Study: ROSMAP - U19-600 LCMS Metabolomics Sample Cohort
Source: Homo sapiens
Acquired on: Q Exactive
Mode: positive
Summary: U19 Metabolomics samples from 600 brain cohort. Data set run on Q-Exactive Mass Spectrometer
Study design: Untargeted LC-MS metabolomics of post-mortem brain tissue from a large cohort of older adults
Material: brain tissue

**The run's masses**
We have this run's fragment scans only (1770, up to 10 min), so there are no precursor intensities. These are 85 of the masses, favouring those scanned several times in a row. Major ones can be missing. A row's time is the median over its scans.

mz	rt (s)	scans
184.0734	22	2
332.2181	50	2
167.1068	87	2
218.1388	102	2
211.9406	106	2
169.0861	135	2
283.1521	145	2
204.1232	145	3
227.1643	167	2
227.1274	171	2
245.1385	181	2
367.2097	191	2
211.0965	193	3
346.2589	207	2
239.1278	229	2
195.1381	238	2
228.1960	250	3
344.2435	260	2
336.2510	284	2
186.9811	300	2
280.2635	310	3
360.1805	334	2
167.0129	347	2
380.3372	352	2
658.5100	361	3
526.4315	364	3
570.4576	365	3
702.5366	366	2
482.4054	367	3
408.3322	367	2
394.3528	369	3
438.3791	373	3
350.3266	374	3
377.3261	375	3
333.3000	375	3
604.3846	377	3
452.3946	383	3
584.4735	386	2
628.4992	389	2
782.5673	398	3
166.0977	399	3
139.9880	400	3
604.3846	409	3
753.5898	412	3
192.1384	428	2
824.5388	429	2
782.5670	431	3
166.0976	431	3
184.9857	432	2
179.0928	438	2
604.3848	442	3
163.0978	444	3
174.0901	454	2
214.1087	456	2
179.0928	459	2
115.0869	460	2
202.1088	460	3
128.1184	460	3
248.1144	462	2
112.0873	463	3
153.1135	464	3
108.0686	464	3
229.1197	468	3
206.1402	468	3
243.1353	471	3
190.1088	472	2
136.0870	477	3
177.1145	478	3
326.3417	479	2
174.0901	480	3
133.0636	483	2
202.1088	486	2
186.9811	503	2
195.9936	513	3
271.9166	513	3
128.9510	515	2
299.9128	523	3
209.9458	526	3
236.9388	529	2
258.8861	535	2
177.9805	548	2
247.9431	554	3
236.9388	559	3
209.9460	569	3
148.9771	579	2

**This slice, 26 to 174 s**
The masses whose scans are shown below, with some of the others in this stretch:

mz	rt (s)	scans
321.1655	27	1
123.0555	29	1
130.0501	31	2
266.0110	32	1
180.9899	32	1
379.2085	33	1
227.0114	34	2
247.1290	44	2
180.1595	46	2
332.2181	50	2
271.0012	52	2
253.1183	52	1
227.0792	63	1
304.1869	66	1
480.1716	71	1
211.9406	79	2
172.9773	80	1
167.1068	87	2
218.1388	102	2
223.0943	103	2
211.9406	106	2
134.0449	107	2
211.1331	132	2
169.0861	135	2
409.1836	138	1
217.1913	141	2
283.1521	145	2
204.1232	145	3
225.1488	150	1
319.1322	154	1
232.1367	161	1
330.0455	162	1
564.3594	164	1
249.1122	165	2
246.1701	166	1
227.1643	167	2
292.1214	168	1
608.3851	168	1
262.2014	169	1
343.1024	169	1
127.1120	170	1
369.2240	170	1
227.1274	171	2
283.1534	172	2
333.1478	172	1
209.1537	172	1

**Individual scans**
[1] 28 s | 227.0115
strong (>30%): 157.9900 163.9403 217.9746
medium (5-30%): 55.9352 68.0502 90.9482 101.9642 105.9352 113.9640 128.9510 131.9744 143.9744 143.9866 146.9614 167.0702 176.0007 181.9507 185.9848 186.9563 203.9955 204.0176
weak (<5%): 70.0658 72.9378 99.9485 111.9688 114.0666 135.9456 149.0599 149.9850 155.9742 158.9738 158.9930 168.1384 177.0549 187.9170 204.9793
Likely inorganic or metal-containing ion.

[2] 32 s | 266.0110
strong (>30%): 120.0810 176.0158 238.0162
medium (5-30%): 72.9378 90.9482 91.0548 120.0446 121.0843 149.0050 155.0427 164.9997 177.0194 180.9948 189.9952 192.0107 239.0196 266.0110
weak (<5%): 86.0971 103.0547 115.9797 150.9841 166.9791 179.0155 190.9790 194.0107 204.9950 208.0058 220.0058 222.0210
Likely iron adduct ion: FeC10H12NO4+.

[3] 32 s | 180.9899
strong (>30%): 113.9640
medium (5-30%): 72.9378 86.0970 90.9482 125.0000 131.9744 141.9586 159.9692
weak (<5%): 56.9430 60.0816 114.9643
Likely inorganic or metal-containing ion.

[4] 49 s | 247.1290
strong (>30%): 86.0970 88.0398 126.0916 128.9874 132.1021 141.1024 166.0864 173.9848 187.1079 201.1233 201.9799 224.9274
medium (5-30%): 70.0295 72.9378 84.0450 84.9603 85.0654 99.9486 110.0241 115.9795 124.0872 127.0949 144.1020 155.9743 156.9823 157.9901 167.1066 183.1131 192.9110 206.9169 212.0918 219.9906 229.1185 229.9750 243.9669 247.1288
Likely formula C10H18N2O5 ([M+H]+, ion C10H19N2O5+). Class: Carboxylic acids and derivatives.
Peak assignments:
70.0295 C3H4NO+
84.0450 C4H6NO+
85.0654 C5H9O+
86.0970 C5H12N+
88.0398 C3H6NO2+
110.0241 C5H4NO2+
126.0916 C7H12NO+
132.1021 C6H14NO2+
141.1024 C7H13N2O+
144.1020 C7H14NO2+
166.0864 C9H12NO2+
183.1131 C9H15N2O2+
187.1079 C8H15N2O3+
201.1233 C9H17N2O3+
212.0918 C10H14NO4+
229.1185 C10H17N2O4+
247.1288 precursor
Ranked candidates for C10H18N2O5 [M+H]+:
Asp-Ile, CCC(C)C(NC(=O)C(N)CC(=O)O)C(=O)O 7%
aspartylleucine, CC(C)CC(NC(=O)C(N)CC(=O)O)C(=O)O 5%
none of these 88%

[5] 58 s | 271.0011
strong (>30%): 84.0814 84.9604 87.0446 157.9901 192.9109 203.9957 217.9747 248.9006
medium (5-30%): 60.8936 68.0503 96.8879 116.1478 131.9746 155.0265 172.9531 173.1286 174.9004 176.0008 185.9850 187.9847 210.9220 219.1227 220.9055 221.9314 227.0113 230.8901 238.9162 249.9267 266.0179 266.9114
Likely iron adduct ion: FeC5H14N3O4Cl+.

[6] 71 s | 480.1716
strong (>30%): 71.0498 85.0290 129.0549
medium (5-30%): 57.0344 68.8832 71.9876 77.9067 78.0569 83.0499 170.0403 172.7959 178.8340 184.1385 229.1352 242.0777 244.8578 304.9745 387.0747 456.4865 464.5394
By mass alone: 129.0549 C6H9O3+, 85.0290 C4H5O2+. Formula: undetermined. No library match.

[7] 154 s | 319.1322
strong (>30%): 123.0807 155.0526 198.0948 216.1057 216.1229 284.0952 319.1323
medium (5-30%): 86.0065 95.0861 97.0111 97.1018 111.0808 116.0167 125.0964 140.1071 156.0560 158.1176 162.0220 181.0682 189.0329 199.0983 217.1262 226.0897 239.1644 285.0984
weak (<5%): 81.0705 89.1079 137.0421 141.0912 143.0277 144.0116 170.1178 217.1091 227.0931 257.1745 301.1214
Tentative composition C13H23N2O5S+.
Peak assignments:
81.0705 C6H9+
86.0065 C3H4NS+
89.1079 C4H13N2+
95.0861 C7H11+
97.0111 C5H5S+
97.1018 C7H13+
111.0808 C7H11O+
116.0167 C4H6NOS+
123.0807 C8H11O+
125.0964 C8H13O+
137.0421 C8H9S+
140.1071 C8H14NO+
141.0912 C8H13O2+
143.0277 C5H7N2OS+
144.0116 C5H6NO2S+
155.0526 C8H11OS+
158.1176 C8H16NO2+
162.0220 C5H8NO3S+
170.1178 C9H16NO2+
181.0682 C10H13OS+
189.0329 C6H9N2O3S+
198.0948 C10H16NOS+
216.1057 C10H18NO2S+
216.1229 C10H18NO4+
226.0897 C11H16NO2S+
284.0952 C13H18NO4S+
319.1323 precursor
Ranked candidates for C13H22N2O5S [M+H]+:
O=C(O)CCCCCCC1NC(C(=O)NCC(=O)O)CS1 (in silico) 12%
none of these 88%

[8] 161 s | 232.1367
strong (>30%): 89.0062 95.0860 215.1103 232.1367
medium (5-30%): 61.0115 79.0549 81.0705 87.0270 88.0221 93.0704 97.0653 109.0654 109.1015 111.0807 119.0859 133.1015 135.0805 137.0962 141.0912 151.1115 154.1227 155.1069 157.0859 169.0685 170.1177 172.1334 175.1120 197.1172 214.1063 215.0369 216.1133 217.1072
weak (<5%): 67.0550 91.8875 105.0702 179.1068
Tentative composition C11H22NO2S+.
Peak assignments:
61.0115 C2H5S+
67.0550 C5H7+
79.0549 C6H7+
81.0705 C6H9+
87.0270 C4H7S+
88.0221 C3H6NS+
89.0062 C3H5OS+
93.0704 C7H9+
95.0860 C7H11+
97.0653 C6H9O+
105.0702 C8H9+
109.0654 C7H9O+
109.1015 C8H13+
111.0807 C7H11O+
119.0859 C9H11+
133.1015 C10H13+
135.0805 C9H11O+
137.0962 C9H13O+
141.0912 C8H13O2+
151.1115 C10H15O+
154.1227 C9H16NO+
155.1069 C9H15O2+
169.0685 C9H13OS+
170.1177 C9H16NO2+
172.1334 C9H18NO2+
215.1103 C11H19O2S+
232.1367 precursor

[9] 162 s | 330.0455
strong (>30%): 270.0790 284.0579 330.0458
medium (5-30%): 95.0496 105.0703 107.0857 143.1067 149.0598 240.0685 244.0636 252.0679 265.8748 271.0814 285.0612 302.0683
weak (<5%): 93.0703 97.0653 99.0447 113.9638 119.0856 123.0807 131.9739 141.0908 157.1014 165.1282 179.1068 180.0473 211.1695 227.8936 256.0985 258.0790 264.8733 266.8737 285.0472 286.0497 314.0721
By mass alone: 107.0857 C8H11+, 105.0703 C8H9+, 95.0496 C6H7O+. Formula: undetermined. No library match.

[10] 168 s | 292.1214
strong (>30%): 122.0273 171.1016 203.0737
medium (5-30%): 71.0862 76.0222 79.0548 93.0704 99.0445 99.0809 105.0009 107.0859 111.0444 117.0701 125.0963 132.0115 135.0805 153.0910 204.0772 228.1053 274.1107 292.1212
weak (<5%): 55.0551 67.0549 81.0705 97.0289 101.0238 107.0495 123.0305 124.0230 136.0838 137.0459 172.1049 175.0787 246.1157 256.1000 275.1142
Likely formula C12H21NO5S ([M+H]+, ion C12H22NO5S+). Class: Carboxylic acids and derivatives.
Peak assignments:
67.0549 C5H7+
71.0862 C5H11+
76.0222 C2H6NS+
79.0548 C6H7+
93.0704 C7H9+
99.0445 C5H7O2+
99.0809 C6H11O+
105.0009 C3H5O2S+
107.0859 C8H11+
111.0444 C6H7O2+
117.0701 C9H9+
122.0273 C3H8NO2S+
125.0963 C8H13O+
132.0115 C4H6NO2S+
135.0805 C9H11O+
153.0910 C9H13O2+
171.1016 C9H15O3+
203.0737 C9H15O3S+
228.1053 C11H18NO2S+
256.1000 C12H18NO3S+
274.1107 C12H20NO4S+
292.1212 precursor

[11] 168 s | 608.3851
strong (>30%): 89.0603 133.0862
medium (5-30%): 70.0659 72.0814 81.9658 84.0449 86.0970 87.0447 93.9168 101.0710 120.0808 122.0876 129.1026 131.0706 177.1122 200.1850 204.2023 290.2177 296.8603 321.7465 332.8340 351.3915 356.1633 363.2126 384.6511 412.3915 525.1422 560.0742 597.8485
Composition C26H58NO14+; not identified further. Class: Organooxygen compounds.
Peak assignments:
87.0447 C4H7O2+
89.0603 C4H9O2+
131.0706 C6H11O3+
133.0862 C6H13O3+
177.1122 C8H17O4+

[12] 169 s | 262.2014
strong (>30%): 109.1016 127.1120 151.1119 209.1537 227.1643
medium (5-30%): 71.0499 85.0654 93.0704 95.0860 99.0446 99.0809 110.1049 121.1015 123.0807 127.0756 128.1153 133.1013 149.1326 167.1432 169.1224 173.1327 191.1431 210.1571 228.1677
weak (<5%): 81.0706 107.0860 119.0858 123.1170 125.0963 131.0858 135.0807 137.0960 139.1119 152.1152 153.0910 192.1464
Likely formula C13H24O4 ([M+NH4]+, ion C13H28NO4+).
Peak assignments:
71.0499 C4H7O+
85.0654 C5H9O+
93.0704 C7H9+
95.0860 C7H11+
99.0446 C5H7O2+
99.0809 C6H11O+
107.0860 C8H11+
109.1016 C8H13+
121.1015 C9H13+
123.0807 C8H11O+
125.0963 C8H13O+
127.0756 C7H11O2+
127.1120 C8H15O+
133.1013 C10H13+
139.1119 C9H15O+
149.1326 C11H17+
151.1119 C10H15O+
167.1432 C11H19O+
169.1224 C10H17O2+
173.1327 C13H17+
191.1431 C13H19O+
209.1537 C13H21O2+
227.1643 C13H23O3+
Ranked candidates for C13H24O4 [M+NH4]+:
CC(=O)CCC(O)C1(C)CCC(C(C)(C)O)O1 11%
none of these 89%

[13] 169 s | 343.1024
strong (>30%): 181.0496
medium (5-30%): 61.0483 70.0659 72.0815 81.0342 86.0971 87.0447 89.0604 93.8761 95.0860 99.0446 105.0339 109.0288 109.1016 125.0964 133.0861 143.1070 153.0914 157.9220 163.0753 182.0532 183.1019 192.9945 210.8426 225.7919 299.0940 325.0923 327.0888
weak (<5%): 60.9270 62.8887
Likely formula C15H18O9 ([M+H]+, ion C15H19O9+).
Peak assignments:
81.0342 C5H5O+
87.0447 C4H7O2+
89.0604 C4H9O2+
95.0860 C7H11+
99.0446 C5H7O2+
105.0339 C7H5O+
109.0288 C6H5O2+
109.1016 C8H13+
125.0964 C8H13O+
133.0861 C6H13O3+
143.1070 C8H15O2+
153.0914 C9H13O2+
163.0753 C10H11O2+
181.0496 C9H9O4+
183.1019 C10H15O3+
325.0923 C15H17O8+

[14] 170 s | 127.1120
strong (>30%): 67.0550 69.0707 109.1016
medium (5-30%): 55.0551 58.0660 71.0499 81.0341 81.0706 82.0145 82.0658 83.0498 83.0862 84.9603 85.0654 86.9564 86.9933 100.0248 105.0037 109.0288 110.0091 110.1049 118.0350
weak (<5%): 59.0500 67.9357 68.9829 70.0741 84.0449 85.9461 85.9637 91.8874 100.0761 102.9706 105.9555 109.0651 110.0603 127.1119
Composition C8H15O+; not identified further.
Peak assignments:
55.0551 C4H7+
67.0550 C5H7+
69.0707 C5H9+
71.0499 C4H7O+
81.0706 C6H9+
83.0498 C5H7O+
83.0862 C6H11+
85.0654 C5H9O+
109.1016 C8H13+
127.1119 precursor
Ranked candidates for C8H14O [M+H]+:
sulcatone, CC(=O)CCC=C(C)C 17%
5-Octen-2-one, CCC=CCCC(C)=O 5%
5-Methyl-5-hepten-2-one, CC=C(C)CCC(C)=O 5%
none of these 73%

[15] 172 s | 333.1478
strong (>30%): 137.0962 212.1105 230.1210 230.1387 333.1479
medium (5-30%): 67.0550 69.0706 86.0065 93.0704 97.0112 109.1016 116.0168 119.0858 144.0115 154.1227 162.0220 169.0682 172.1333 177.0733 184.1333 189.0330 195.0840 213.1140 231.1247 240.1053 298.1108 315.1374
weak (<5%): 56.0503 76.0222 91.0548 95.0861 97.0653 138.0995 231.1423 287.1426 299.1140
Likely formula C14H24N2O5S ([M+H]+, ion C14H25N2O5S+).
Peak assignments:
56.0503 C3H6N+
67.0550 C5H7+
69.0706 C5H9+
76.0222 C2H6NS+
86.0065 C3H4NS+
91.0548 C7H7+
93.0704 C7H9+
95.0861 C7H11+
97.0112 C5H5S+
97.0653 C6H9O+
109.1016 C8H13+
116.0168 C4H6NOS+
119.0858 C9H11+
137.0962 C9H13O+
144.0115 C5H6NO2S+
154.1227 C9H16NO+
162.0220 C5H8NO3S+
169.0682 C9H13OS+
172.1333 C9H18NO2+
177.0733 C11H13S+
184.1333 C10H18NO2+
189.0330 C6H9N2O3S+
195.0840 C11H15OS+
212.1105 C11H18NOS+
230.1210 C11H20NO2S+
230.1387 C11H20NO4+
240.1053 C12H18NO2S+
287.1426 C13H23N2O3S+
298.1108 C14H20NO4S+
315.1374 C14H23N2O4S+
333.1479 precursor
Ranked candidates for C14H24N2O5S [M+H]+:
O=C(O)CCCCCCCC1NC(C(=O)NCC(=O)O)CS1 (in silico) 17%
none of these 83%

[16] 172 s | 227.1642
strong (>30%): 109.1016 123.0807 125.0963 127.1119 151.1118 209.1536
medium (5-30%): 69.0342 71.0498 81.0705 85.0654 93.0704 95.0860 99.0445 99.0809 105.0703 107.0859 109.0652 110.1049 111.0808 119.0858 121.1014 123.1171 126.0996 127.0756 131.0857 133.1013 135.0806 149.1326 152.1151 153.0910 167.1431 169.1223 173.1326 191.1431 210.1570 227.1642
Appears at about the same time as scan 12, and the two masses fit one molecule, C13H24O4, as [M+NH4]+ there and [M+H-H2O]+ here. That would make the ion C13H23O3+.
Peak assignments:
69.0342 C4H5O+
71.0498 C4H7O+
81.0705 C6H9+
85.0654 C5H9O+
93.0704 C7H9+
95.0860 C7H11+
99.0445 C5H7O2+
99.0809 C6H11O+
105.0703 C8H9+
107.0859 C8H11+
109.0652 C7H9O+
109.1016 C8H13+
111.0808 C7H11O+
119.0858 C9H11+
121.1014 C9H13+
123.0807 C8H11O+
123.1171 C9H15+
125.0963 C8H13O+
127.0756 C7H11O2+
127.1119 C8H15O+
131.0857 C10H11+
133.1013 C10H13+
149.1326 C11H17+
151.1118 C10H15O+
153.0910 C9H13O2+
167.1431 C11H19O+
169.1223 C10H17O2+
173.1326 C13H17+
191.1431 C13H19O+
209.1536 C13H21O2+
227.1642 precursor

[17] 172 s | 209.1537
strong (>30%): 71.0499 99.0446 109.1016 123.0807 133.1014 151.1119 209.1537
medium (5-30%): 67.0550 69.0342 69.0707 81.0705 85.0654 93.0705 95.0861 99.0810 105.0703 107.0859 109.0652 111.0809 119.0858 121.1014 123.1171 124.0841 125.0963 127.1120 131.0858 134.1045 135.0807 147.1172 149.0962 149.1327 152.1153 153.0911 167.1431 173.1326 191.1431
Composition C13H21O2+; not identified further.
Peak assignments:
67.0550 C5H7+
69.0342 C4H5O+
69.0707 C5H9+
71.0499 C4H7O+
81.0705 C6H9+
85.0654 C5H9O+
93.0705 C7H9+
95.0861 C7H11+
99.0446 C5H7O2+
99.0810 C6H11O+
105.0703 C8H9+
107.0859 C8H11+
109.0652 C7H9O+
109.1016 C8H13+
111.0809 C7H11O+
119.0858 C9H11+
121.1014 C9H13+
123.0807 C8H11O+
123.1171 C9H15+
125.0963 C8H13O+
127.1120 C8H15O+
131.0858 C10H11+
133.1014 C10H13+
135.0807 C9H11O+
147.1172 C11H15+
149.0962 C10H13O+
149.1327 C11H17+
151.1119 C10H15O+
153.0911 C9H13O2+
167.1431 C11H19O+
173.1326 C13H17+
191.1431 C13H19O+
209.1537 precursor

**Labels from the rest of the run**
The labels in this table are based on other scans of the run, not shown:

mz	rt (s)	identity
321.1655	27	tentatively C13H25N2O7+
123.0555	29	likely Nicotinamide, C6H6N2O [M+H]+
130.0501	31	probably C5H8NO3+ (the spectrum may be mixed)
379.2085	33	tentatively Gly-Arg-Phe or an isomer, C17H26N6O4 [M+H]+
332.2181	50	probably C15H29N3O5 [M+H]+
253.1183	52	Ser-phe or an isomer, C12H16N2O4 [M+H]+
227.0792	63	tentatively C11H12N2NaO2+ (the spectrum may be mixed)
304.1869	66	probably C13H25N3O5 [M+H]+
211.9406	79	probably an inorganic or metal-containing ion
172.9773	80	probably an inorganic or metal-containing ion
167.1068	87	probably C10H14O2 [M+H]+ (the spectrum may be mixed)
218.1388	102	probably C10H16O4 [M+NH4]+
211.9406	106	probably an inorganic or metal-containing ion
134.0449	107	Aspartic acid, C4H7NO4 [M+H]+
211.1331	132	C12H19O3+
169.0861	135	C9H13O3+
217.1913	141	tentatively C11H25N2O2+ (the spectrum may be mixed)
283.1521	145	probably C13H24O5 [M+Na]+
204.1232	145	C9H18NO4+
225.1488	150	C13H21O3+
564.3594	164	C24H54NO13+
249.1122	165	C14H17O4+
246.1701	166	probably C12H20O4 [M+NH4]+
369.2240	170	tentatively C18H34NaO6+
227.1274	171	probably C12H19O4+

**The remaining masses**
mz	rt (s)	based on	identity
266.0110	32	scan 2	probably an iron adduct ion
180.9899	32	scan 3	probably an inorganic or metal-containing ion
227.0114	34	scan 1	probably an inorganic or metal-containing ion
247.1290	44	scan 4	probably C10H18N2O5 [M+H]+
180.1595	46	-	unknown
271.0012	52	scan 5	probably an iron adduct ion
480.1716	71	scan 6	unknown
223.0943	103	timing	probably [M+Na]+ of the molecule that gives 218.1388 (C10H16O4)
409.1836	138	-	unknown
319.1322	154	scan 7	tentatively C13H23N2O5S+
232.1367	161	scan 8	tentatively C11H22NO2S+
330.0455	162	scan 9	unknown
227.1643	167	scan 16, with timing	probably [M+H-H2O]+ of the molecule that gives 262.2014 (C13H24O4)
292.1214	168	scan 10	probably C12H21NO5S [M+H]+
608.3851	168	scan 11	C26H58NO14+
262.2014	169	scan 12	probably C13H24O4 [M+NH4]+
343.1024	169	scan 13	probably C15H18O9 [M+H]+
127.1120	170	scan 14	C8H15O+
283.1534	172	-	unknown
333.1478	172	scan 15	probably C14H24N2O5S [M+H]+
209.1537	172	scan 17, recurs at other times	C13H21O2+ (perhaps background, or a peak's tail)

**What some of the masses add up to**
- At 102 s, 2 masses probably come from one molecule, C10H16O4: 218.1388 [M+NH4]+ and 223.0943 [M+Na]+.
- At 169 s, 2 masses probably come from one molecule, C13H24O4: 262.2014 [M+NH4]+ and 227.1643 [M+H-H2O]+.